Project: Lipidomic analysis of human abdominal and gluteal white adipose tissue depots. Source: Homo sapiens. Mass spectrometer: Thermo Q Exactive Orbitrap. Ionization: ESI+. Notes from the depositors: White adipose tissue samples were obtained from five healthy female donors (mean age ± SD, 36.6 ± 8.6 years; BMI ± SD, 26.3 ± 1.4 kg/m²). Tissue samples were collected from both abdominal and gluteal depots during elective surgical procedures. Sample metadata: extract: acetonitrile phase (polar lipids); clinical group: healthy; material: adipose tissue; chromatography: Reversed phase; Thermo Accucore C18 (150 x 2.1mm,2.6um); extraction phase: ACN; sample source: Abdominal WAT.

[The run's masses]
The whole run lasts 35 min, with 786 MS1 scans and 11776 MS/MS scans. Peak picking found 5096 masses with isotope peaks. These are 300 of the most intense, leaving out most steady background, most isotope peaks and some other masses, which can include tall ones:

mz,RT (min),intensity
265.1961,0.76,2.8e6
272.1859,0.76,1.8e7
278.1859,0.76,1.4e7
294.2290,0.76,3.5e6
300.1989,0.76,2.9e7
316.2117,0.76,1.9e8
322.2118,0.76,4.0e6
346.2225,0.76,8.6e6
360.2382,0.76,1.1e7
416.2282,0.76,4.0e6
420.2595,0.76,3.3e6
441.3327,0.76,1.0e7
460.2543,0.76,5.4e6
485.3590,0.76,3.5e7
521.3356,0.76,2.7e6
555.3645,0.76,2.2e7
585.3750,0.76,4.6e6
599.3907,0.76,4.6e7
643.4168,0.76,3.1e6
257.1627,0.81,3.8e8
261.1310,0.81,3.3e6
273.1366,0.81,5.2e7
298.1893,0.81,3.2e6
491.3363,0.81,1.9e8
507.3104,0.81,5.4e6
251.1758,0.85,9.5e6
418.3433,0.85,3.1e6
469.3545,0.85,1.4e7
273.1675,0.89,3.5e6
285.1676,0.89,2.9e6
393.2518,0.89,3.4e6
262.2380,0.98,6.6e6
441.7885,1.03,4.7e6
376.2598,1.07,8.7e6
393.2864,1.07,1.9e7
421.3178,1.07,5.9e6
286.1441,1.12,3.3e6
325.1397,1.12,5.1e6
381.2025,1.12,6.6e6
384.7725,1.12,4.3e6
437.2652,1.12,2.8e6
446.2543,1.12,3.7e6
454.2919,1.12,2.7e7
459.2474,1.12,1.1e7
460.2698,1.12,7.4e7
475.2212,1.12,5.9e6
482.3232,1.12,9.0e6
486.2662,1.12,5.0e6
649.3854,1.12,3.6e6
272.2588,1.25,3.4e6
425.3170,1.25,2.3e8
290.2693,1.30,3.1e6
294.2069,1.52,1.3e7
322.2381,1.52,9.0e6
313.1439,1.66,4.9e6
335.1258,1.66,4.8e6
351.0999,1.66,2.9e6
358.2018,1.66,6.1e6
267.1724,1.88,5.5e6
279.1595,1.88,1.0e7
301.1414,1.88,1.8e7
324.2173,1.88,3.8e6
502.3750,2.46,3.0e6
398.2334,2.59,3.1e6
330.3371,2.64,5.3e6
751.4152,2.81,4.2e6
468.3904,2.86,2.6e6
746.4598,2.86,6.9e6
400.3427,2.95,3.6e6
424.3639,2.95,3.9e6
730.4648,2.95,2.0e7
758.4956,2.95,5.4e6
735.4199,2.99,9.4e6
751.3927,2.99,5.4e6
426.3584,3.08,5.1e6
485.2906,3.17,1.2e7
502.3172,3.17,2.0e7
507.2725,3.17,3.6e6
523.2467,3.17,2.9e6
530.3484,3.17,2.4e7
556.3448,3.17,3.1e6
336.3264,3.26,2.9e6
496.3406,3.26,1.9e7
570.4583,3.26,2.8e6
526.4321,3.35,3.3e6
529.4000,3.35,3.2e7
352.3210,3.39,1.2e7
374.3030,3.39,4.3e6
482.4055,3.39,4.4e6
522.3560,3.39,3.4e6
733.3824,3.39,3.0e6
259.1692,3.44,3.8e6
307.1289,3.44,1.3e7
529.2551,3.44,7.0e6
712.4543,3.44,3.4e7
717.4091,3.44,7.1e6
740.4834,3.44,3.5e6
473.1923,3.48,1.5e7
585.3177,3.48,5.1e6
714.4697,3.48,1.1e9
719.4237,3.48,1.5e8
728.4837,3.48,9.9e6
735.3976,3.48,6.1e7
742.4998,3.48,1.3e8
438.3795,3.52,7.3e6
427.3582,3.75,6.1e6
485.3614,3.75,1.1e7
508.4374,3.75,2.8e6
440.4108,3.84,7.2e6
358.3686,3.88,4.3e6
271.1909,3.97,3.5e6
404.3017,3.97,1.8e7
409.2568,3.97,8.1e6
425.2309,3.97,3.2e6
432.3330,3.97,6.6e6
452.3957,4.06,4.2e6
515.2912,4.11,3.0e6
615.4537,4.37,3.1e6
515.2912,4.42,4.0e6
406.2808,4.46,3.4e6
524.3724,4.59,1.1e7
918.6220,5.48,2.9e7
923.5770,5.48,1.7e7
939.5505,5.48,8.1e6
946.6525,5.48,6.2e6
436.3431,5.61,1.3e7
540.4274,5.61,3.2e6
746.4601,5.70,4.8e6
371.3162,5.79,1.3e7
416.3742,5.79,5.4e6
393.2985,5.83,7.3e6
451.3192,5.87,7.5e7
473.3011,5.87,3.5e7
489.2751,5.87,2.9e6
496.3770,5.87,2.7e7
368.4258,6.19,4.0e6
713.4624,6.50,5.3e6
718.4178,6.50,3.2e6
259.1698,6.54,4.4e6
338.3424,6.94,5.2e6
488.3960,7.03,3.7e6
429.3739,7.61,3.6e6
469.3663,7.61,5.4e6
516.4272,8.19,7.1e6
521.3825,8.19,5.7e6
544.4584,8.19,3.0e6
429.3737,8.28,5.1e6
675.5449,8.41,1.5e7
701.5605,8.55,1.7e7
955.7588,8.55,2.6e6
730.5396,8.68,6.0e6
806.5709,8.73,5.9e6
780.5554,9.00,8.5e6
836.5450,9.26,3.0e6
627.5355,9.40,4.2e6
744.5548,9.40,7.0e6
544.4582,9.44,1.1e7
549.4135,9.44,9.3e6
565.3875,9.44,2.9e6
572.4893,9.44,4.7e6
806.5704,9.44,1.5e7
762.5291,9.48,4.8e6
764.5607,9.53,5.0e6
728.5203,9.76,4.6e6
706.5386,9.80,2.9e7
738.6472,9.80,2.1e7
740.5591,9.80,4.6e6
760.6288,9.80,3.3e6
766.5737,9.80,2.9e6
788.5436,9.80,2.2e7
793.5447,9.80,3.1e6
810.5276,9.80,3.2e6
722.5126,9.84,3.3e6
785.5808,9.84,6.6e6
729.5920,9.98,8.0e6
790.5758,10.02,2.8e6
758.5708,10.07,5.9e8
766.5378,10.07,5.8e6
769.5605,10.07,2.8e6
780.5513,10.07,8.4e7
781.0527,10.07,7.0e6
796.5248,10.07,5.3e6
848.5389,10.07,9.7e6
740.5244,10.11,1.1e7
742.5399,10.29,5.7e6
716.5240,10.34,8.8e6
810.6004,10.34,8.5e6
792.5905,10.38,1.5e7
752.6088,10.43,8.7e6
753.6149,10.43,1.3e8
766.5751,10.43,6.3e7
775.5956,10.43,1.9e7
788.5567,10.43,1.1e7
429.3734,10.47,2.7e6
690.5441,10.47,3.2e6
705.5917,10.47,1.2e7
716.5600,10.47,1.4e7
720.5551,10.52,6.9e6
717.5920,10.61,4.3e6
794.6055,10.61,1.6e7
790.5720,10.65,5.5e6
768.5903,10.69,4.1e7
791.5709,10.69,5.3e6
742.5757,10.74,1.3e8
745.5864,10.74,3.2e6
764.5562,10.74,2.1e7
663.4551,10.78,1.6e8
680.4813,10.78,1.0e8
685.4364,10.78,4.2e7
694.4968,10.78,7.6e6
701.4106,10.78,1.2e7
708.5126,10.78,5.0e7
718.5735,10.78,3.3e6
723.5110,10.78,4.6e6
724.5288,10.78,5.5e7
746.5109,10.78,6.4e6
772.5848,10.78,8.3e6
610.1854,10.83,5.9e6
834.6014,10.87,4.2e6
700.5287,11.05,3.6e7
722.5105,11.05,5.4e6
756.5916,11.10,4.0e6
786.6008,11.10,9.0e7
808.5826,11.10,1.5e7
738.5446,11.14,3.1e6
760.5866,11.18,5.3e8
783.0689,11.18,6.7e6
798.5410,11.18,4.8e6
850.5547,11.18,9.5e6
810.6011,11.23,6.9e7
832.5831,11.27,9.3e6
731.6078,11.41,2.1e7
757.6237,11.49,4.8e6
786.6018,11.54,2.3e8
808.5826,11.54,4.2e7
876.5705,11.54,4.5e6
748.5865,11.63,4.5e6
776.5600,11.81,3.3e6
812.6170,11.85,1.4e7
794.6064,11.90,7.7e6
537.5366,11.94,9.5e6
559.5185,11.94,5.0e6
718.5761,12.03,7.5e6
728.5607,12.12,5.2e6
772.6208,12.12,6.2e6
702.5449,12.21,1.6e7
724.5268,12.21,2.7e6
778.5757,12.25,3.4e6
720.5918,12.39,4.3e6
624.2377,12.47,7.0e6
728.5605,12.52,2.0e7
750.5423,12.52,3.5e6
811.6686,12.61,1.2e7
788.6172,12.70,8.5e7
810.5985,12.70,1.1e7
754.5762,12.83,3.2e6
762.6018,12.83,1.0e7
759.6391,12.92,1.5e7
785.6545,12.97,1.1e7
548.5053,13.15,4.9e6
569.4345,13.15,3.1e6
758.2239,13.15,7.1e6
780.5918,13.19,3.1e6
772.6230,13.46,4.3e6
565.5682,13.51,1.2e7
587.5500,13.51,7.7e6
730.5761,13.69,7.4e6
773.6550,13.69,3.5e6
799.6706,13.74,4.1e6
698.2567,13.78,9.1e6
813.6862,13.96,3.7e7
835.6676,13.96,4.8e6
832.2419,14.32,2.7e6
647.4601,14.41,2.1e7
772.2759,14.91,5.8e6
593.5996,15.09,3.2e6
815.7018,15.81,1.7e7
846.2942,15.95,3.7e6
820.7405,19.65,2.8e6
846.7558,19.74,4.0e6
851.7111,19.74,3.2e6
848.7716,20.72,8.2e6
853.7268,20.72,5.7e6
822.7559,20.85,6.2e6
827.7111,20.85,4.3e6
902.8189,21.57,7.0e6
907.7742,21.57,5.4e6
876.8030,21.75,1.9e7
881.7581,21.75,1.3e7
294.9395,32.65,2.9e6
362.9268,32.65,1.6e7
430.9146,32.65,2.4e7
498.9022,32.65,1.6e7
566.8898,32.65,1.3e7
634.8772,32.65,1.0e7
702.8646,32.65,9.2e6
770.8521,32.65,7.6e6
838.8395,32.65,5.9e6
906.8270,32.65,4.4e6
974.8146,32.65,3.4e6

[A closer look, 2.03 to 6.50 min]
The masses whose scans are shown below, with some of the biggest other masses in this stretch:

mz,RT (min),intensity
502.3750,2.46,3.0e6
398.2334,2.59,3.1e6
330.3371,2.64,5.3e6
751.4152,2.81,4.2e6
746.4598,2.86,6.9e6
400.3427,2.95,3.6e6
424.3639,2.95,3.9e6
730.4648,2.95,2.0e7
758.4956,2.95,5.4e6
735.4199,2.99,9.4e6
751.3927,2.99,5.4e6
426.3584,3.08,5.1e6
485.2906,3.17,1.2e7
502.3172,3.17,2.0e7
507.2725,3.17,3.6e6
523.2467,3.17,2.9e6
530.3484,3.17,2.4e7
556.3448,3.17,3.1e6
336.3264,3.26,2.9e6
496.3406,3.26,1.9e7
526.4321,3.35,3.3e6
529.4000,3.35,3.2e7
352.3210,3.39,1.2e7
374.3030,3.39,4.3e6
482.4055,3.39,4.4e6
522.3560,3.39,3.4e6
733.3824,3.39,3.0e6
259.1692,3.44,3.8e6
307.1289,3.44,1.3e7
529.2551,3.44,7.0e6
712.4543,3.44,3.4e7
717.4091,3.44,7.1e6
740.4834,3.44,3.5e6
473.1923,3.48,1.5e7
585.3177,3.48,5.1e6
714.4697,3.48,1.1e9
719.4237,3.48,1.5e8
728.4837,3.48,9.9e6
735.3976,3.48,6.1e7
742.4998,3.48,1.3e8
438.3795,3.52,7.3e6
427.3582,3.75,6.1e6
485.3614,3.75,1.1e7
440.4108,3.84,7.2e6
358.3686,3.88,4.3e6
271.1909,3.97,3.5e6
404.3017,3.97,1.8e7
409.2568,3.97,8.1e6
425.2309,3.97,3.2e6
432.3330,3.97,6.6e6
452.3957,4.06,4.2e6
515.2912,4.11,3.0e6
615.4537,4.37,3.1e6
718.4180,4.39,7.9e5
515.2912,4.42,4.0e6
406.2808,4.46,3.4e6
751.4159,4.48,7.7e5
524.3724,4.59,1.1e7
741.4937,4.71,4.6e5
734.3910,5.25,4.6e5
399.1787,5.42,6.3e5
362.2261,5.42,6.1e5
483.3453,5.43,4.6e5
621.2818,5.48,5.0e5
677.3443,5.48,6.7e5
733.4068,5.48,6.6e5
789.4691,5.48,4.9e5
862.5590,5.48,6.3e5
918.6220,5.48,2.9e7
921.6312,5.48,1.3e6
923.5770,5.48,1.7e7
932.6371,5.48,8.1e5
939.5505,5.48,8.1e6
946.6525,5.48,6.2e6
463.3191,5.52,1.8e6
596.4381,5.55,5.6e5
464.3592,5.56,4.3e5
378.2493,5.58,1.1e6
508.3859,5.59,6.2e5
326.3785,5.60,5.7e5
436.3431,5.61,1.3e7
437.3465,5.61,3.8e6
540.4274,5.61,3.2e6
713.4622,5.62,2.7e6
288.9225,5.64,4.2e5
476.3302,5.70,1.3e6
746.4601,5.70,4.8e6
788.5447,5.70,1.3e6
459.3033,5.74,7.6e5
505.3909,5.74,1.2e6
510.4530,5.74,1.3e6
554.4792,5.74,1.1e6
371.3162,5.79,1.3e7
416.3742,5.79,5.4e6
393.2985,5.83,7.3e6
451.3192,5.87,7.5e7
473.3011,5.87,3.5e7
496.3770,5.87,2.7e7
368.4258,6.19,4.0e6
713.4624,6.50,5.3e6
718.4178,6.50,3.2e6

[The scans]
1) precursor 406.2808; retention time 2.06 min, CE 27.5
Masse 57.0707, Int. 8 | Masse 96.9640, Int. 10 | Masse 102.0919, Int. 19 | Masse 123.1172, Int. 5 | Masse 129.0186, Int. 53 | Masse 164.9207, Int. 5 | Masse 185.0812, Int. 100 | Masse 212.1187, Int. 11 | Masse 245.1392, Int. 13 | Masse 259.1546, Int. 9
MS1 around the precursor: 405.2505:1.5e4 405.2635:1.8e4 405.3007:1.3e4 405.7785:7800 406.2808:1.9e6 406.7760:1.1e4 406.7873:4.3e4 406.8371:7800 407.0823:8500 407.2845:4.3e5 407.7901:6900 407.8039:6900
Tentatively CCCCCCOC(=O)C(O)(CC(=O)OCCCC)CC(=O)OCCCC or a related isomer (C20H36O7, [M+NH4]+). Class: Carboxylic acids and derivatives.
Peak formulas, by exact mass:
57.0707: C4H9+
123.1172: C9H15+
129.0186: C5H5O4+
185.0812: C9H13O4+
245.1392: C12H21O5+
259.1546: C13H23O5+
Possible structures for C20H36O7 [M+NH4]+ (probability):
CCCCCCOC(=O)C(O)(CC(=O)OCCCC)CC(=O)OCCCC: 41%
CCCCCCOC(=O)CC(O)(CC(=O)OCCCC)C(=O)OCCCC (in silico): 7%
something else: 52%

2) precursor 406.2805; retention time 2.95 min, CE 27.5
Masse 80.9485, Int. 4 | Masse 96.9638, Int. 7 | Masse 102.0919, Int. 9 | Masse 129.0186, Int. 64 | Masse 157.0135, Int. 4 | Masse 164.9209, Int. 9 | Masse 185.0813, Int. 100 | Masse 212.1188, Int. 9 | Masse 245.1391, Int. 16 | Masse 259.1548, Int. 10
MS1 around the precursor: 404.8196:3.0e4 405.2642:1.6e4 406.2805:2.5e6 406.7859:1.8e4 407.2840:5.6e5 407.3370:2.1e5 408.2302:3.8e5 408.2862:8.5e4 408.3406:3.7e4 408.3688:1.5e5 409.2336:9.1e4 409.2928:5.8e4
Tentatively CCCCCCOC(=O)C(O)(CC(=O)OCCCC)CC(=O)OCCCC or a related isomer (C20H36O7, [M+NH4]+). Class: Carboxylic acids and derivatives.
Peak formulas, by exact mass:
129.0186: C5H5O4+
157.0135: C6H5O5+
185.0813: C9H13O4+
245.1391: C12H21O5+
259.1548: C13H23O5+
Possible structures for C20H36O7 [M+NH4]+ (probability):
CCCCCCOC(=O)C(O)(CC(=O)OCCCC)CC(=O)OCCCC: 41%
CCCCCCOC(=O)CC(O)(CC(=O)OCCCC)C(=O)OCCCC (in silico): 7%
something else: 52%

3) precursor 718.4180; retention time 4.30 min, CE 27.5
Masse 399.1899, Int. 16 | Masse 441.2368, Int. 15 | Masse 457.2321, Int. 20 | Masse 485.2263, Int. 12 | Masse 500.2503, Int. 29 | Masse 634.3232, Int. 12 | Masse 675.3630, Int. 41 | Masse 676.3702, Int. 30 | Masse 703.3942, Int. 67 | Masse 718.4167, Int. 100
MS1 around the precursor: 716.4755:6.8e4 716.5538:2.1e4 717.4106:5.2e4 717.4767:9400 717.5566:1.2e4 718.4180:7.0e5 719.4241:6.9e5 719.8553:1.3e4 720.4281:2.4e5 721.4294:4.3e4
Neutral losses: C3H6 to 676.3702.

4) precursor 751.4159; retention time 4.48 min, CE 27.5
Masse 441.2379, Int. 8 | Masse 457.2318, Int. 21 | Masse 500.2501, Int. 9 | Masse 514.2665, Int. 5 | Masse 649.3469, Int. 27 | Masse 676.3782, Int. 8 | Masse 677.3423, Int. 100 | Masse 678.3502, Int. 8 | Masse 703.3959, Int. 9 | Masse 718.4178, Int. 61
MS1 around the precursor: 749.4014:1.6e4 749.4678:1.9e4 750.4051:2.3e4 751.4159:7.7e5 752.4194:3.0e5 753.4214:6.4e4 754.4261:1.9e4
Formula candidates: C35H64N2O13P+ 0.34.

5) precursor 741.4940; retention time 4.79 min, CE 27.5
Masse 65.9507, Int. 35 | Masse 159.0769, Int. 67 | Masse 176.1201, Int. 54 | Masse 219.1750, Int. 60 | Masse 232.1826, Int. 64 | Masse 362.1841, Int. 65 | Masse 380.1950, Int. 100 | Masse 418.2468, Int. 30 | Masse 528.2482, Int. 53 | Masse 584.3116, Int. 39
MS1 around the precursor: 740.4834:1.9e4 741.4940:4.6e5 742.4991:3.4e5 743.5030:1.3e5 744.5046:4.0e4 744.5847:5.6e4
By mass alone: 159.0769 C6H11N2O3+.

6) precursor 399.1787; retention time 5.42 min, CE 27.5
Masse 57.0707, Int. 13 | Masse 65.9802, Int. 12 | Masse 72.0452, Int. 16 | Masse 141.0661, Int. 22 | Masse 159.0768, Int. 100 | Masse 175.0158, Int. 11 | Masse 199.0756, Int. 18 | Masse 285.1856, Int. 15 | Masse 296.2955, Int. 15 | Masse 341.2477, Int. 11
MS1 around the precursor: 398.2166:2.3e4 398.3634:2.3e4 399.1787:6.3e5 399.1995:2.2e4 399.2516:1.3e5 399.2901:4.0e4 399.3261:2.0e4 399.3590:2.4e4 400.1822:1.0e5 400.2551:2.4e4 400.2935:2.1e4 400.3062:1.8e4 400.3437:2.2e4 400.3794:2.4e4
Composition C18H32KO7+; not identified further. This ion alone may not settle the call. Much of the strong signal is not assigned to this ion.

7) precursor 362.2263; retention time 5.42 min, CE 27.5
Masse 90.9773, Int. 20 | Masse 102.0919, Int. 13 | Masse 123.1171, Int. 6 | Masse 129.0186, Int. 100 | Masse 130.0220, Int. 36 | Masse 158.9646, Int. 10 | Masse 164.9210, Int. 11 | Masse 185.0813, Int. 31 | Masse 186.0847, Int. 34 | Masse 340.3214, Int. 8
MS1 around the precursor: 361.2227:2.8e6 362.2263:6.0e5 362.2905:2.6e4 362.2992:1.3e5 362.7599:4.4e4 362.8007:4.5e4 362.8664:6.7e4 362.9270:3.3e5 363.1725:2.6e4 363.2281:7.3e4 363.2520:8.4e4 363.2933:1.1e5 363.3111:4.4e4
Likely Tributyl citrate, CCCCOC(=O)CC(O)(CC(=O)OCCCC)C(=O)OCCCC (C18H32O7, [M+H]+). Class: Carboxylic acids and derivatives. What was isolated is the M+1 isotope of that ion.

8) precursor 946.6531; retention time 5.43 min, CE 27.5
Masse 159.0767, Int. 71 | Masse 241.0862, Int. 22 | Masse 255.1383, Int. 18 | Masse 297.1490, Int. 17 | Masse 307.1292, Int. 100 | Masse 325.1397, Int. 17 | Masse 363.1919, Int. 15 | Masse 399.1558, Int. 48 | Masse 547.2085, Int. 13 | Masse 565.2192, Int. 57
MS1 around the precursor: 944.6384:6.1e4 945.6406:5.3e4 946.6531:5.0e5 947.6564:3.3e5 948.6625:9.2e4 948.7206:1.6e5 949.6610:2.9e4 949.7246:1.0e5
By mass alone: 159.0767 C6H11N2O3+.

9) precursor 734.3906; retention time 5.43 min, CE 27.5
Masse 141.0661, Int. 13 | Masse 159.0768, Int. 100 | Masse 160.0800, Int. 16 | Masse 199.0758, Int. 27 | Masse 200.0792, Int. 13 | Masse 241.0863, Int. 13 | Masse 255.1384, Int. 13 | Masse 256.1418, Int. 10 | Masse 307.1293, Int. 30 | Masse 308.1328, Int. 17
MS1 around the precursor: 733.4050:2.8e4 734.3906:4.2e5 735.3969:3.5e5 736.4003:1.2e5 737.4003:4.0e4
By mass alone: 159.0768 C6H11N2O3+, 141.0661 C6H9N2O2+.

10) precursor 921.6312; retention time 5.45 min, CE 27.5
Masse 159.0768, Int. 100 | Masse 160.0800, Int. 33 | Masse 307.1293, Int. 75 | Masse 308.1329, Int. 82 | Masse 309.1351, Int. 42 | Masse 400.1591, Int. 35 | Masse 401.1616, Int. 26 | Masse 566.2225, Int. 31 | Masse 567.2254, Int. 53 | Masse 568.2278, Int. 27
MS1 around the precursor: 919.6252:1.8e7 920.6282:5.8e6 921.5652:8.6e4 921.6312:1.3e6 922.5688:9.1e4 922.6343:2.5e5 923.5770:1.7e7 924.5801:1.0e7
By mass alone: 159.0768 C6H11N2O3+.

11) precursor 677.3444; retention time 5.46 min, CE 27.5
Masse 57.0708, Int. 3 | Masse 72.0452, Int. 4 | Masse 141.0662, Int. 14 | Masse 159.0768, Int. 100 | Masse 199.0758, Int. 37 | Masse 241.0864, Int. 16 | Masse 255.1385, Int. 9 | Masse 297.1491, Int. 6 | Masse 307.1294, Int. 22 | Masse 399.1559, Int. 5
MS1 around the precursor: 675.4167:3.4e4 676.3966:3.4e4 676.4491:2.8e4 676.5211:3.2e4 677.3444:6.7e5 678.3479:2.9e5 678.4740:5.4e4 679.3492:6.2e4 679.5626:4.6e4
Formula candidates: C38H49N2O9+ 0.42. By mass alone: 159.0768 C6H11N2O3+, 141.0662 C6H9N2O2+.

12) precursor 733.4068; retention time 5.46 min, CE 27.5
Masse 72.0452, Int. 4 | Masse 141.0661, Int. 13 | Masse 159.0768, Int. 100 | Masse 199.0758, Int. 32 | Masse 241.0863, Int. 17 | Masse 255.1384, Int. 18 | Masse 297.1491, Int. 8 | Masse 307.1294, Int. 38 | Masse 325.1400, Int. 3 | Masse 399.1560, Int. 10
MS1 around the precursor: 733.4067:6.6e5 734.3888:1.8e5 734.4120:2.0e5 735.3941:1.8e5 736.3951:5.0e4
Formula candidates: C42H57N2O9+ 0.32. By mass alone: 159.0768 C6H11N2O3+, 141.0661 C6H9N2O2+.

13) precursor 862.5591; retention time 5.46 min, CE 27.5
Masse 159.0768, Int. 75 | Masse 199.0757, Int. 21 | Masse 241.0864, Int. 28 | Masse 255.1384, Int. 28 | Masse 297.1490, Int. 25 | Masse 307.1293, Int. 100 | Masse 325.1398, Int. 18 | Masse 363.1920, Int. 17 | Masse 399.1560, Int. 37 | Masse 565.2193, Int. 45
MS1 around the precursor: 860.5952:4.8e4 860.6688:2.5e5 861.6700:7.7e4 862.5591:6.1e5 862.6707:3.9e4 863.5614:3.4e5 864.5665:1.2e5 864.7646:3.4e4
By mass alone: 159.0768 C6H11N2O3+.

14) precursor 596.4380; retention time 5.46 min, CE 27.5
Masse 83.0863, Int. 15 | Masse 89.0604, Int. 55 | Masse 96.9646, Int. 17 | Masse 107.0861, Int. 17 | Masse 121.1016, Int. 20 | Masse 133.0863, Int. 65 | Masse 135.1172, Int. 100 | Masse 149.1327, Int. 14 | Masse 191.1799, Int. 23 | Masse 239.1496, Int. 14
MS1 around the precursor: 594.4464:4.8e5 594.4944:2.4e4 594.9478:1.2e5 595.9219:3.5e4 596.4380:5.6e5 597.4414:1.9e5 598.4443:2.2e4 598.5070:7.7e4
Tentative composition C30H62NO10+.
Peak formulas, by exact mass:
83.0863: C6H11+
89.0604: C4H9O2+
107.0861: C8H11+
121.1016: C9H13+
133.0863: C6H13O3+
135.1172: C10H15+
149.1327: C11H17+
191.1799: C14H23+
239.1496: C10H23O6+

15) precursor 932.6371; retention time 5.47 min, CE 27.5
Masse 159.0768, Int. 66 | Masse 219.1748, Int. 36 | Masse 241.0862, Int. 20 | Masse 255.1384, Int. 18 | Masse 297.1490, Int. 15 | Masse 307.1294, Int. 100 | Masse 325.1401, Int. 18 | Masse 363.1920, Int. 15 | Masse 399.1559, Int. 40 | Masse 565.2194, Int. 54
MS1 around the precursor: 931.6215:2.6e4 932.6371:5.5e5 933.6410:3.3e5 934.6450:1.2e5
By mass alone: 159.0768 C6H11N2O3+.

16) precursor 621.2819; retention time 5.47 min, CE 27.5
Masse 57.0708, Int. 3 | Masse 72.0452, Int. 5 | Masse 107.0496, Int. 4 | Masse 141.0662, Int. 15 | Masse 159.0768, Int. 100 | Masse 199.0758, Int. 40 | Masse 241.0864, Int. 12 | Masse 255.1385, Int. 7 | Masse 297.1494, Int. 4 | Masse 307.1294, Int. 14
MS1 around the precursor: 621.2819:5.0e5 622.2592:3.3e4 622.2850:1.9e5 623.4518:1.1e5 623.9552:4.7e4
Formula candidates: C34H41N2O9+ 0.48. By mass alone: 159.0768 C6H11N2O3+, 141.0662 C6H9N2O2+.

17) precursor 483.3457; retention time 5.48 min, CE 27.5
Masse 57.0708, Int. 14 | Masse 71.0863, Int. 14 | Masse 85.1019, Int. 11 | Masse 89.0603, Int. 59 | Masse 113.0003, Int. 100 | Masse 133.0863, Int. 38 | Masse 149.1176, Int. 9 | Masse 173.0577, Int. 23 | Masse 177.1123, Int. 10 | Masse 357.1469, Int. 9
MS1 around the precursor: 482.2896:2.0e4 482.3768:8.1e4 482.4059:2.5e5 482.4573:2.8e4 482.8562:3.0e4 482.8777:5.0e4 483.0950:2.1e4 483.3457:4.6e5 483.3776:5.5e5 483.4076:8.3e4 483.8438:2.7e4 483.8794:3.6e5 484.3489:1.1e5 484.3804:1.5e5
Tentative composition C29H48NaO4+. This spectrum alone may not be enough to confirm it. The spectrum may be mixed.
Peak formulas, by exact mass:
57.0708: C4H9+
71.0863: C5H11+
85.1019: C6H13+
149.1176: C7H17O3+
173.0577: C9H10NaO2+

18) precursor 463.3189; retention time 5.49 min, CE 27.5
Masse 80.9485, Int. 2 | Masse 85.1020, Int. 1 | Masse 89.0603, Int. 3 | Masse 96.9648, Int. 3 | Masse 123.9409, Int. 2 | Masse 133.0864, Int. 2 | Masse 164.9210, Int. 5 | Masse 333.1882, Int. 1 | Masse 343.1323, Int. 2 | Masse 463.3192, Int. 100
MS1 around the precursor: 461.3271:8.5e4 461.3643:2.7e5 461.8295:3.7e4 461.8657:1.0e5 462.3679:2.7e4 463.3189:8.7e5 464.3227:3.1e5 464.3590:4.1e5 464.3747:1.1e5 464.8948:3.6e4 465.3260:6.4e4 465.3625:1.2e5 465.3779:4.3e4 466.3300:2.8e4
By mass alone: 133.0864 C6H13O3+, 89.0603 C4H9O2+. Often a marker: 133.0864 (polyethylene glycol unit), 89.0603 (polyethylene glycol unit); isomers are possible.

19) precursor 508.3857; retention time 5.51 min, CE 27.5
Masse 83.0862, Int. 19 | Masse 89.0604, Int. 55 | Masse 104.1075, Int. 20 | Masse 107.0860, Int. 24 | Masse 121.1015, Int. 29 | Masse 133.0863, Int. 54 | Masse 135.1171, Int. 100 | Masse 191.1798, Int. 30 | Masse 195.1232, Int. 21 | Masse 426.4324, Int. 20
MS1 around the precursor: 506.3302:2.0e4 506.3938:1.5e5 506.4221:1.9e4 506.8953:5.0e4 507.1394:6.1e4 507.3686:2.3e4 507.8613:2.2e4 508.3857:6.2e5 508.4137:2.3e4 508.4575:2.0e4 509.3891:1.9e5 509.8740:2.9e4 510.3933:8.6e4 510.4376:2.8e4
Ion C26H54NO8+, likely [M+NH4]+ of C26H50O8; structure open.
Peak formulas, by exact mass:
83.0862: C6H11+
89.0604: C4H9O2+
107.0860: C8H11+
121.1015: C9H13+
133.0863: C6H13O3+
135.1171: C10H15+
191.1798: C14H23+
195.1232: C8H19O5+

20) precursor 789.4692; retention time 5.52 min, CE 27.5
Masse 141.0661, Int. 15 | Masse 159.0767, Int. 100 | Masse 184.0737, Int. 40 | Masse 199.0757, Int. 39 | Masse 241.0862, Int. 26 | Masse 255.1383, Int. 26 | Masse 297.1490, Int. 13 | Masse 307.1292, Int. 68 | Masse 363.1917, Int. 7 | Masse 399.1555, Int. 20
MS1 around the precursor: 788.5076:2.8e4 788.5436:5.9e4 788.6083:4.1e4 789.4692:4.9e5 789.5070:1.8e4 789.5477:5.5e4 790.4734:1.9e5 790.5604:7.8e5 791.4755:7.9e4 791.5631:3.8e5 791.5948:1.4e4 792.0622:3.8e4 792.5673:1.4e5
By mass alone: 159.0767 C6H11N2O3+, 141.0661 C6H9N2O2+.

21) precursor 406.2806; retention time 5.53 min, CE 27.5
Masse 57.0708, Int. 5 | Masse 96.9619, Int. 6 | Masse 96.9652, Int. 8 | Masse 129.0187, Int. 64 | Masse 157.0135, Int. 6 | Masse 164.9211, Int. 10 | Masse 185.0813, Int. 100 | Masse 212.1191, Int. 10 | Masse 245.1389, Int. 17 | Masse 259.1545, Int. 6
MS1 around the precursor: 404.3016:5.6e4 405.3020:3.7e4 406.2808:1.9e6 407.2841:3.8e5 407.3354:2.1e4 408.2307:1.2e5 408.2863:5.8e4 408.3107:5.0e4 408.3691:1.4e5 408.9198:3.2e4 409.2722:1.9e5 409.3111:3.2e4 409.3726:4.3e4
Tentatively CCCCCCOC(=O)C(O)(CC(=O)OCCCC)CC(=O)OCCCC or a related isomer (C20H36O7, [M+NH4]+). Class: Carboxylic acids and derivatives.
Peak formulas, by exact mass:
57.0708: C4H9+
129.0187: C5H5O4+
157.0135: C6H5O5+
185.0813: C9H13O4+
245.1389: C12H21O5+
259.1545: C13H23O5+
Possible structures for C20H36O7 [M+NH4]+ (probability):
CCCCCCOC(=O)C(O)(CC(=O)OCCCC)CC(=O)OCCCC: 41%
CCCCCCOC(=O)CC(O)(CC(=O)OCCCC)C(=O)OCCCC (in silico): 7%
something else: 52%

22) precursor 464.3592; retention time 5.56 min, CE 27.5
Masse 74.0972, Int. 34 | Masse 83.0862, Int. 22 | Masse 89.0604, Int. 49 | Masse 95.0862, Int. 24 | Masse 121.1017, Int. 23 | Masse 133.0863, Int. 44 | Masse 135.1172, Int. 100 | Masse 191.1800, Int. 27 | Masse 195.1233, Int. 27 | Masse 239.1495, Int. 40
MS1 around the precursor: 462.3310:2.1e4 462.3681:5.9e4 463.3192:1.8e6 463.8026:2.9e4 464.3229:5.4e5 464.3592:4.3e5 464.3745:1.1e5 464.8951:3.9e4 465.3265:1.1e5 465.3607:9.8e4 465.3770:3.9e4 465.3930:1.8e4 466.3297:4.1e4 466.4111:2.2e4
Tentative composition C24H50NO7+. This spectrum alone may not be enough to confirm it. The spectrum may be mixed.
Peak formulas, by exact mass:
83.0862: C6H11+
95.0862: C7H11+
121.1017: C9H13+
135.1172: C10H15+
191.1800: C14H23+
195.1233: C8H19O5+
239.1495: C10H23O6+

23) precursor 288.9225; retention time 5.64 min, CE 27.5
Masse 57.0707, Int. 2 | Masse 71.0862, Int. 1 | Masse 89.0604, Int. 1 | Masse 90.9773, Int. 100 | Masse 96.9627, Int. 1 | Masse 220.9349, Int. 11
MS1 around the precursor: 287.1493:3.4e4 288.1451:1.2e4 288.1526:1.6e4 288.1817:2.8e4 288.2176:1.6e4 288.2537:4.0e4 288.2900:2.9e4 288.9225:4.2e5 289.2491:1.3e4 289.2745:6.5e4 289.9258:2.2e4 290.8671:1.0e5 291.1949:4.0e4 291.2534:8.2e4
Likely inorganic or metal-containing ion.

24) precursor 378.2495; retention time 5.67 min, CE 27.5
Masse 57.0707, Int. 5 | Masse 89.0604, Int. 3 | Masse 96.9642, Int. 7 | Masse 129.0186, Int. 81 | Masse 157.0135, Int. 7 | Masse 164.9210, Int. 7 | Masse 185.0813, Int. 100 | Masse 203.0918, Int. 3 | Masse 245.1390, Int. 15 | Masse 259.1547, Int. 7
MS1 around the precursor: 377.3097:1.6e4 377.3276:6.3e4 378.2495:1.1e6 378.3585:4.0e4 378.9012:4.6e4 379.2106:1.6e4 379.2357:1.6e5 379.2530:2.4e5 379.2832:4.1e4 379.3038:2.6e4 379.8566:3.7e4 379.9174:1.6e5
Likely Tributyl citrate, CCCCOC(=O)CC(O)(CC(=O)OCCCC)C(=O)OCCCC (C18H32O7, [M+NH4]+). Class: Carboxylic acids and derivatives.
Peak formulas, by exact mass:
57.0707: C4H9+
129.0186: C5H5O4+
157.0135: C6H5O5+
185.0813: C9H13O4+
245.1390: C12H21O5+
259.1547: C13H23O5+
Possible structures for C18H32O7 [M+NH4]+ (probability):
Tributyl citrate, CCCCOC(=O)CC(O)(CC(=O)OCCCC)C(=O)OCCCC: 73%
tris(2-methylpropyl) 2-hydroxypropane-1,2,3-tricarboxylate, CC(C)COC(=O)CC(O)(CC(=O)OCC(C)C)C(=O)OCC(C)C: 5%
dibutyl 2-(1-butylperoxyethenyl)-2-hydroxybutanedioate, C=C(OOCCCC)C(O)(CC(=O)OCCCC)C(=O)OCCCC: 3%
something else: 19%

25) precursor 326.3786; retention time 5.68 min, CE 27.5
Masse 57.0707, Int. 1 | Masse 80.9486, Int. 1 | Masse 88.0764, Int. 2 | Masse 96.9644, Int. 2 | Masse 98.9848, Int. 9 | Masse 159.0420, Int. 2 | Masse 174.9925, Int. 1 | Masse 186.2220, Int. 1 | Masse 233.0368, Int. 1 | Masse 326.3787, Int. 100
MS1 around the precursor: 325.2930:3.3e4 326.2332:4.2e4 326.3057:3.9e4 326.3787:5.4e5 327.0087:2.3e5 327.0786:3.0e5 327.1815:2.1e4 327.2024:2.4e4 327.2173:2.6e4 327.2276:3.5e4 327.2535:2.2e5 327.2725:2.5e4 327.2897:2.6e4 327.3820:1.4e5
Tentative composition C22H48N+.

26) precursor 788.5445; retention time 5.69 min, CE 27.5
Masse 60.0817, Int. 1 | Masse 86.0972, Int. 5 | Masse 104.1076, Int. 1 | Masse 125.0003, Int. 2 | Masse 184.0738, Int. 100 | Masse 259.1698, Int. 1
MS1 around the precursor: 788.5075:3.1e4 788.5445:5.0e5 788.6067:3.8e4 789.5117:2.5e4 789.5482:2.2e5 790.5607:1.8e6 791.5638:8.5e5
Likely the lipid PS 36:2 (C42H78NO10P, [M+H]+).
Peak formulas, by exact mass:
86.0972: C5H12N+
184.0738: C5H15NO4P+

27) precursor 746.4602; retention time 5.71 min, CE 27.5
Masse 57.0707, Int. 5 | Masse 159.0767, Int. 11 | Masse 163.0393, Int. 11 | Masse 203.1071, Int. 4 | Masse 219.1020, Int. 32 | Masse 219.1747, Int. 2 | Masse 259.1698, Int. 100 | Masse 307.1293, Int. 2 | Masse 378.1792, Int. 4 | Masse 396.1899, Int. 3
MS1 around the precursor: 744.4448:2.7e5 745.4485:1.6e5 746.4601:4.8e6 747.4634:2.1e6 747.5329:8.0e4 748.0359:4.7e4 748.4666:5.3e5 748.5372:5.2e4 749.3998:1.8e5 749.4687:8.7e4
Formula candidates: C40H64N3O10+ 0.23. By mass alone: 159.0767 C6H11N2O3+.

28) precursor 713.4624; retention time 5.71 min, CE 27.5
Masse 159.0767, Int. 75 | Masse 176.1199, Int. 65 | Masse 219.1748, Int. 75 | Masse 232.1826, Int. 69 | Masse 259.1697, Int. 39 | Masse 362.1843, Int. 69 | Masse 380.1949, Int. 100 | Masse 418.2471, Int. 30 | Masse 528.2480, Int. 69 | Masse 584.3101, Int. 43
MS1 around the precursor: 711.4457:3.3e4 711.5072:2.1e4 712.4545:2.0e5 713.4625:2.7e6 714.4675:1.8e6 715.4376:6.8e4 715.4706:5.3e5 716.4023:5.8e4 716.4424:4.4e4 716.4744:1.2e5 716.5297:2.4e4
By mass alone: 159.0767 C6H11N2O3+.

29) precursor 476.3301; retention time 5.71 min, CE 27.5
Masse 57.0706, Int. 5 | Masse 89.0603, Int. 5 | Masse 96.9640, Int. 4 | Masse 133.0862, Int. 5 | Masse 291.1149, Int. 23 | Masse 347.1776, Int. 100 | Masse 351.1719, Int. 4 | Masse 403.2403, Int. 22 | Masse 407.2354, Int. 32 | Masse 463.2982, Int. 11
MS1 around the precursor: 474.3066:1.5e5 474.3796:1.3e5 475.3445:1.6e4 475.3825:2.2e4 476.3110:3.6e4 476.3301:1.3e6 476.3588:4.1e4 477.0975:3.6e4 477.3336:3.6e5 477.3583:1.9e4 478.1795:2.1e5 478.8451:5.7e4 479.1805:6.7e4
[M+NH4]+ of C28H43O3P; best candidate, uncertain: bis(2,4-ditert-butylphenyl) hydrogen phosphite, CC(C)(C)c1ccc(OP(O)Oc2ccc(C(C)(C)C)cc2C(C)(C)C)c(C(C)(C)C)c1. Class: Benzene and substituted derivatives.
Peak formulas, by exact mass:
57.0706: C4H9+
291.1149: C16H20O3P+
347.1776: C20H28O3P+
403.2403: C24H36O3P+ (loss of C4H11N)
Possible structures for C28H43O3P [M+NH4]+ (probability):
bis(2,4-ditert-butylphenyl) hydrogen phosphite, CC(C)(C)c1ccc(OP(O)Oc2ccc(C(C)(C)C)cc2C(C)(C)C)c(C(C)(C)C)c1: 57%
something else: 43%

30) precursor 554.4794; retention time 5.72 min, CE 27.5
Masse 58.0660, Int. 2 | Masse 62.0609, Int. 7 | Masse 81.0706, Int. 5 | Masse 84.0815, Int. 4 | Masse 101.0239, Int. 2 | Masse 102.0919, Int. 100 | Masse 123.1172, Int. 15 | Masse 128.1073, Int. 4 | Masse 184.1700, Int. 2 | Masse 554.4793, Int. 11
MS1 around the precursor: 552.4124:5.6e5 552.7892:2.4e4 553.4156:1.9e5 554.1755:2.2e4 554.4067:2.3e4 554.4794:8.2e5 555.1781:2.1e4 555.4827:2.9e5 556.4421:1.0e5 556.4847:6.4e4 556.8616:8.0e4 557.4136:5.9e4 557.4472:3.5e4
Composition C33H64NO5+; not identified further. Class: Fatty Acyls. This scan alone may not settle the call.
Peak formulas, by exact mass:
62.0609: C2H8NO+
81.0706: C6H9+
102.0919: C5H12NO+
123.1172: C9H15+
128.1073: C7H14NO+
554.4793: C33H64NO5+ (precursor)

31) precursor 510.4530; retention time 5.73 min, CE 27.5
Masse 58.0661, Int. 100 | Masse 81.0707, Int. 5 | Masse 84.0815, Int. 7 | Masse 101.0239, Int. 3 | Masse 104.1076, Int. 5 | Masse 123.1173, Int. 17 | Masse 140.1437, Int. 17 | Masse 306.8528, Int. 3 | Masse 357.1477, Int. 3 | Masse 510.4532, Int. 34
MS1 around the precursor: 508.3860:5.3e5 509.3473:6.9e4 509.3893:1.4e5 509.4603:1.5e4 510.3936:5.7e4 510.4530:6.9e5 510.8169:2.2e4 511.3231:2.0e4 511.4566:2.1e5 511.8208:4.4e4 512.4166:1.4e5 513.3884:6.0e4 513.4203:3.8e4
By mass alone: 140.1437 C9H18N+, 123.1173 C9H15+, 84.0815 C5H10N+.

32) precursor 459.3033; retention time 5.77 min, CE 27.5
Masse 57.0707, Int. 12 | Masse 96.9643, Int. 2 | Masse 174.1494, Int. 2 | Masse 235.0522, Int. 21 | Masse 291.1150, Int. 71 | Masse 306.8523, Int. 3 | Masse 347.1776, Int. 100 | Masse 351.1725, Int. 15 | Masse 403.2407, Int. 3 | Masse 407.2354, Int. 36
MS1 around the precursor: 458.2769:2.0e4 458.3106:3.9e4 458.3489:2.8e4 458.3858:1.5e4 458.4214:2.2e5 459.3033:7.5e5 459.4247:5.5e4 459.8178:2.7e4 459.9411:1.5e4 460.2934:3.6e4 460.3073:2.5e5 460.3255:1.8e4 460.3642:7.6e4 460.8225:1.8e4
Elutes with scan 29, and together they fit one molecule, C28H43O3P, as [M+NH4]+ there and [M+H]+ here. [M+H]+ of C28H43O3P; best candidate, uncertain: bis(2,4-ditert-butylphenyl) hydrogen phosphite, CC(C)(C)c1ccc(OP(O)Oc2ccc(C(C)(C)C)cc2C(C)(C)C)c(C(C)(C)C)c1. Class: Benzene and substituted derivatives.
Peak formulas, by exact mass:
57.0707: C4H9+
235.0522: C12H12O3P+
291.1150: C16H20O3P+
347.1776: C20H28O3P+
Possible structures for C28H43O3P [M+H]+ (probability):
bis(2,4-ditert-butylphenyl) hydrogen phosphite, CC(C)(C)c1ccc(OP(O)Oc2ccc(C(C)(C)C)cc2C(C)(C)C)c(C(C)(C)C)c1: 60%
something else: 40%

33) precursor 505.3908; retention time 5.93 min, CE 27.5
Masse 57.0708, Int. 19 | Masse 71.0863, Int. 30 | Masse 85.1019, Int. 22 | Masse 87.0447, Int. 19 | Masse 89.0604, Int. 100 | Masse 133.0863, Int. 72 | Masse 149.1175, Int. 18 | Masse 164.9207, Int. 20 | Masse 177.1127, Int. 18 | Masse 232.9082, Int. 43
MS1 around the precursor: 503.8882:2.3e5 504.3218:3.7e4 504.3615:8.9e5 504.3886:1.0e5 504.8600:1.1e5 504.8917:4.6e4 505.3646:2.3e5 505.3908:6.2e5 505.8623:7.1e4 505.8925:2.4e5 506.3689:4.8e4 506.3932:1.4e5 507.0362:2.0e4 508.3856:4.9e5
Likely multiply charged ion. This ion alone may not settle the call.

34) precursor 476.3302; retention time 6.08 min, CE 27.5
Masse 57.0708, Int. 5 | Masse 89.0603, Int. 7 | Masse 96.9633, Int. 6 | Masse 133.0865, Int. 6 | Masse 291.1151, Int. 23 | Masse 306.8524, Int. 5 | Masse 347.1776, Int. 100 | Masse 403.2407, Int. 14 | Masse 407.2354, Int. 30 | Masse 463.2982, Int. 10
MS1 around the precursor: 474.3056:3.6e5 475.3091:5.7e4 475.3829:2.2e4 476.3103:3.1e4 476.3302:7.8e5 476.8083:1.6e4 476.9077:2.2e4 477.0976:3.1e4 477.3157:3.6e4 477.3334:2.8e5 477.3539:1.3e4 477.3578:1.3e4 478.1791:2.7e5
[M+NH4]+ of C28H43O3P; best candidate, uncertain: bis(2,4-ditert-butylphenyl) hydrogen phosphite, CC(C)(C)c1ccc(OP(O)Oc2ccc(C(C)(C)C)cc2C(C)(C)C)c(C(C)(C)C)c1. Class: Benzene and substituted derivatives.
Peak formulas, by exact mass:
57.0708: C4H9+
291.1151: C16H20O3P+
347.1776: C20H28O3P+
403.2407: C24H36O3P+ (loss of C4H11N)
Possible structures for C28H43O3P [M+NH4]+ (probability):
bis(2,4-ditert-butylphenyl) hydrogen phosphite, CC(C)(C)c1ccc(OP(O)Oc2ccc(C(C)(C)C)cc2C(C)(C)C)c(C(C)(C)C)c1: 56%
something else: 44%

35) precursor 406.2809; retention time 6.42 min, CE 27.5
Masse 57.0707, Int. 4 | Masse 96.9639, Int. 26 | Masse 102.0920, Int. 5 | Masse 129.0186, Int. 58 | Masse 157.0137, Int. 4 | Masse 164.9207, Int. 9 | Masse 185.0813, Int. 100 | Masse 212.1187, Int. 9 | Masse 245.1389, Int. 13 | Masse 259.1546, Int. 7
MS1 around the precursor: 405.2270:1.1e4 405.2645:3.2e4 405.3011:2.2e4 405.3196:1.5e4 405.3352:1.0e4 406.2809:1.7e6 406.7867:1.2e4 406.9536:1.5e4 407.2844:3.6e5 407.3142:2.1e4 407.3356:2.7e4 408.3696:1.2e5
Tentatively CCCCCCOC(=O)C(O)(CC(=O)OCCCC)CC(=O)OCCCC or a related isomer (C20H36O7, [M+NH4]+). Class: Carboxylic acids and derivatives.
Peak formulas, by exact mass:
129.0186: C5H5O4+
157.0137: C6H5O5+
185.0813: C9H13O4+
245.1389: C12H21O5+
259.1546: C13H23O5+
Possible structures for C20H36O7 [M+NH4]+ (probability):
CCCCCCOC(=O)C(O)(CC(=O)OCCCC)CC(=O)OCCCC: 41%
CCCCCCOC(=O)CC(O)(CC(=O)OCCCC)C(=O)OCCCC (in silico): 7%
something else: 52%

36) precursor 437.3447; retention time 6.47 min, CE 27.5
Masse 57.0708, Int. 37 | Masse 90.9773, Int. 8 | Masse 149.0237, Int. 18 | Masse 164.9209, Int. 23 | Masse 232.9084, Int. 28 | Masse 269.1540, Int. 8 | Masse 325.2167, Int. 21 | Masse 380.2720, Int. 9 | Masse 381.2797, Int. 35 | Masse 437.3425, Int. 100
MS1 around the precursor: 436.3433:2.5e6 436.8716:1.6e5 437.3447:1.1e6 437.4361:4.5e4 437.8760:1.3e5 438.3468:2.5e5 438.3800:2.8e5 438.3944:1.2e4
Tentative composition C26H46NO4+. What was isolated is the M+1 isotope of that ion.

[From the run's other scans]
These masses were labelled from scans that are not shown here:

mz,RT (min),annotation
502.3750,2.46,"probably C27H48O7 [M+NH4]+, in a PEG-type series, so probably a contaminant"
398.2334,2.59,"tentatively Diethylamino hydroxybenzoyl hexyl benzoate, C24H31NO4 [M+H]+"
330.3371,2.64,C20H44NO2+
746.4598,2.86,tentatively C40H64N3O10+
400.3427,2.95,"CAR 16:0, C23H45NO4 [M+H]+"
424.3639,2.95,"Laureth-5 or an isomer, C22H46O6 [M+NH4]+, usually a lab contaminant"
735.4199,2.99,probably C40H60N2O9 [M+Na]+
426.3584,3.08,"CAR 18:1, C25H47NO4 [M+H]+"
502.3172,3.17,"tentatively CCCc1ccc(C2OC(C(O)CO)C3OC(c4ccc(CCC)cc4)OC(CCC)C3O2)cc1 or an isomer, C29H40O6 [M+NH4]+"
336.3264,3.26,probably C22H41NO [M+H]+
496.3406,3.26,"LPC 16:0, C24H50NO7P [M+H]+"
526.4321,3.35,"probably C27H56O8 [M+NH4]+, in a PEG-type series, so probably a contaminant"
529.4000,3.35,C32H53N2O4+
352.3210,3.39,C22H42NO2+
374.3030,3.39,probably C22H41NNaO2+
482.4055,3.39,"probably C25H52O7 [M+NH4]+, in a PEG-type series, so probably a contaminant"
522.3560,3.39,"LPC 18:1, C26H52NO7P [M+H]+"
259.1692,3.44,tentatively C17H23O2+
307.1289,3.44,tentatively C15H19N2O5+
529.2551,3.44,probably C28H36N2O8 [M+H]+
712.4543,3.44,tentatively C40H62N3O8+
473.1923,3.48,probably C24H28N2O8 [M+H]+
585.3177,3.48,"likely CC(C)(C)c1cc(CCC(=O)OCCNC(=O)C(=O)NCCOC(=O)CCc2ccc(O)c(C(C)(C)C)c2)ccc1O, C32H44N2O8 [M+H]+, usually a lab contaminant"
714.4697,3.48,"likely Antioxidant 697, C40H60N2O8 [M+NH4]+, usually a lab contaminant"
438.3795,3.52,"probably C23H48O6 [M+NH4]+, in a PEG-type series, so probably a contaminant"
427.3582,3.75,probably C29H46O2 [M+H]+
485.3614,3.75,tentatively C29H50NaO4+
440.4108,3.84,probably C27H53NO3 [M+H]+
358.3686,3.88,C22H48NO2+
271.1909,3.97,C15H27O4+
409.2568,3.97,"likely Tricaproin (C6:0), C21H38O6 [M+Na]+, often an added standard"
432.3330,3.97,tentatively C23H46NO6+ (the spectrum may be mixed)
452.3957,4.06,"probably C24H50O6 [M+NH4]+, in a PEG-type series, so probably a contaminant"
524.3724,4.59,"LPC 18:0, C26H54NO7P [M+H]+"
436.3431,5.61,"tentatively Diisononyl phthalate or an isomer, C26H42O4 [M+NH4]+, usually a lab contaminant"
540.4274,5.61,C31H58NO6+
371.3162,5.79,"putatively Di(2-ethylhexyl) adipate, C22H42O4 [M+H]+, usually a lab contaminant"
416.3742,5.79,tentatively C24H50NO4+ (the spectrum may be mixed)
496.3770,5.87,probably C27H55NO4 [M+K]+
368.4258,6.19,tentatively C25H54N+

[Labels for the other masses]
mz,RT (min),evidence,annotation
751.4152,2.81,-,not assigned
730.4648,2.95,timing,probably [M+NH4]+ of the molecule that gives 735.4199 (C40H60N2O9)
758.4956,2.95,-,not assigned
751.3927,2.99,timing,probably [M+K]+ of the molecule that gives 735.4199 (C40H60N2O9)
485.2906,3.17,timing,probably [M+H]+ of the molecule that gives 502.3172 (C29H40O6)
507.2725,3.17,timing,probably [M+Na]+ of the molecule that gives 502.3172 (C29H40O6)
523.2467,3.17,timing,probably [M+K]+ of the molecule that gives 502.3172 (C29H40O6)
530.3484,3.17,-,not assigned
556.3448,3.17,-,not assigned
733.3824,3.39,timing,probably [M+K]+ of the molecule that gives 712.4543 (tentatively C40H58N2O8)
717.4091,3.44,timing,probably [M+Na]+ of the molecule that gives 712.4543 (tentatively C40H58N2O8)
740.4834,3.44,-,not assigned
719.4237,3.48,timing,"probably [M+Na]+ of the molecule that gives 714.4697 (likely Antioxidant 697), usually a lab contaminant"
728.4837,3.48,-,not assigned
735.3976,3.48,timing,"probably [M+K]+ of the molecule that gives 714.4697 (likely Antioxidant 697), usually a lab contaminant"
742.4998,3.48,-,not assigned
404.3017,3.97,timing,"probably [M+NH4]+ of the molecule that gives 409.2568 (likely Tricaproin (C6:0)), often an added standard"
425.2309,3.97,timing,"probably [M+K]+ of the molecule that gives 409.2568 (likely Tricaproin (C6:0)), often an added standard"
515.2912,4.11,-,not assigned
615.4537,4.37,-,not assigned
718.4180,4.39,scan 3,not assigned
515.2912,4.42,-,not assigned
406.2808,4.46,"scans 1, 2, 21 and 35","tentatively CCCCCCOC(=O)C(O)(CC(=O)OCCCC)CC(=O)OCCCC or an isomer, C20H36O7 [M+NH4]+, usually a lab contaminant"
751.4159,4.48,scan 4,not assigned
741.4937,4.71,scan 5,not assigned
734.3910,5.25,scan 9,not assigned
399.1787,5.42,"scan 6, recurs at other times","probably C18H32KO7+ (the spectrum may be mixed) (perhaps background, or a peak's tail)"
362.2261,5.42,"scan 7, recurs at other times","perhaps an isotope peak of C18H33O7+ (perhaps background, or a peak's tail)"
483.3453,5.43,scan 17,tentatively C29H48NaO4+ (the spectrum may be mixed)
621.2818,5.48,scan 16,not assigned
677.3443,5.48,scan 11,not assigned
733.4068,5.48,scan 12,not assigned
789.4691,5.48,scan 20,not assigned
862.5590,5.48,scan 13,not assigned
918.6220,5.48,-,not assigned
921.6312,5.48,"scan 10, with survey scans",probably an isotope peak of 918.6220
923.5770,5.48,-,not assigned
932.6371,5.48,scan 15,not assigned
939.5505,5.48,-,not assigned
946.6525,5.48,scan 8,not assigned
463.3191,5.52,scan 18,not assigned
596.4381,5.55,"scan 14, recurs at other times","tentatively C30H62NO10+ (perhaps background, or a peak's tail)"
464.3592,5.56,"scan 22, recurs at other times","tentatively C24H50NO7+ (the spectrum may be mixed) (perhaps background, or a peak's tail)"
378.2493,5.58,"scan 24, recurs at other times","likely Tributyl citrate, C18H32O7 [M+NH4]+, usually a lab contaminant (perhaps background, or a peak's tail)"
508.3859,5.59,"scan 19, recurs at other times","probably C26H50O8 [M+NH4]+ (perhaps background, or a peak's tail)"
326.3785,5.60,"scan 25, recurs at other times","tentatively C22H48N+ (perhaps background, or a peak's tail)"
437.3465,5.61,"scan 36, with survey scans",probably an isotope peak of 436.3431
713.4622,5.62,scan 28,not assigned
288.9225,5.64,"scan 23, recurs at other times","probably an inorganic or metal-containing ion (perhaps background, or a peak's tail)"
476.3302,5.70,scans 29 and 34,"tentatively bis(2,4-ditert-butylphenyl) hydrogen phosphite, C28H43O3P [M+NH4]+, usually a lab contaminant"
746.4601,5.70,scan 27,not assigned
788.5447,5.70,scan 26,"likely PS 36:2, C42H78NO10P [M+H]+"
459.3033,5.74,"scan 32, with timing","probably [M+H]+ of the molecule that gives 476.3302 (C28H43O3P), usually a lab contaminant"
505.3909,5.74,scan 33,"probably a multiply charged ion, in a PEG-type series, so probably a contaminant"
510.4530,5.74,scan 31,not assigned
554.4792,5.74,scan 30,probably C33H64NO5+
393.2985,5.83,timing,"probably [M+Na]+ of the molecule that gives 371.3162 (putatively Di(2-ethylhexyl) adipate), usually a lab contaminant"
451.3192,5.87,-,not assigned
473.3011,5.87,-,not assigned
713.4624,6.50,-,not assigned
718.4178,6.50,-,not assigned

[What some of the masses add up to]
- At 2.99 min, 3 masses probably come from one molecule, C40H60N2O9: 735.4199 [M+Na]+, 730.4648 [M+NH4]+ and 751.3927 [M+K]+.
- At 3.17 min, 4 masses probably come from one molecule, tentatively CCCc1ccc(C2OC(C(O)CO)C3OC(c4ccc(CCC)cc4)OC(CCC)C3O2)cc1 or an isomer (C29H40O6): 502.3172 [M+NH4]+, 485.2906 [M+H]+, 507.2725 [M+Na]+ and 523.2467 [M+K]+.
- At 3.44 min, 3 masses probably come from one molecule, C40H58N2O8: 712.4543 [M+NH4]+, 717.4091 [M+Na]+ and 733.3824 [M+K]+.
- At 3.48 min, 3 masses probably come from one molecule, likely Antioxidant 697 (C40H60N2O8), usually a lab contaminant: 714.4697 [M+NH4]+, 719.4237 [M+Na]+ and 735.3976 [M+K]+.
- At 3.97 min, 3 masses probably come from one molecule, likely Tricaproin (C6:0) (C21H38O6), often an added standard: 409.2568 [M+Na]+, 404.3017 [M+NH4]+ and 425.2309 [M+K]+.
- At 5.70 min, 2 masses probably come from one molecule, tentatively bis(2,4-ditert-butylphenyl) hydrogen phosphite (C28H43O3P), usually a lab contaminant: 476.3302 [M+NH4]+ and 459.3033 [M+H]+.
- At 5.79 min, 2 masses probably come from one molecule, putatively Di(2-ethylhexyl) adipate (C22H42O4), usually a lab contaminant: 371.3162 [M+H]+ and 393.2985 [M+Na]+.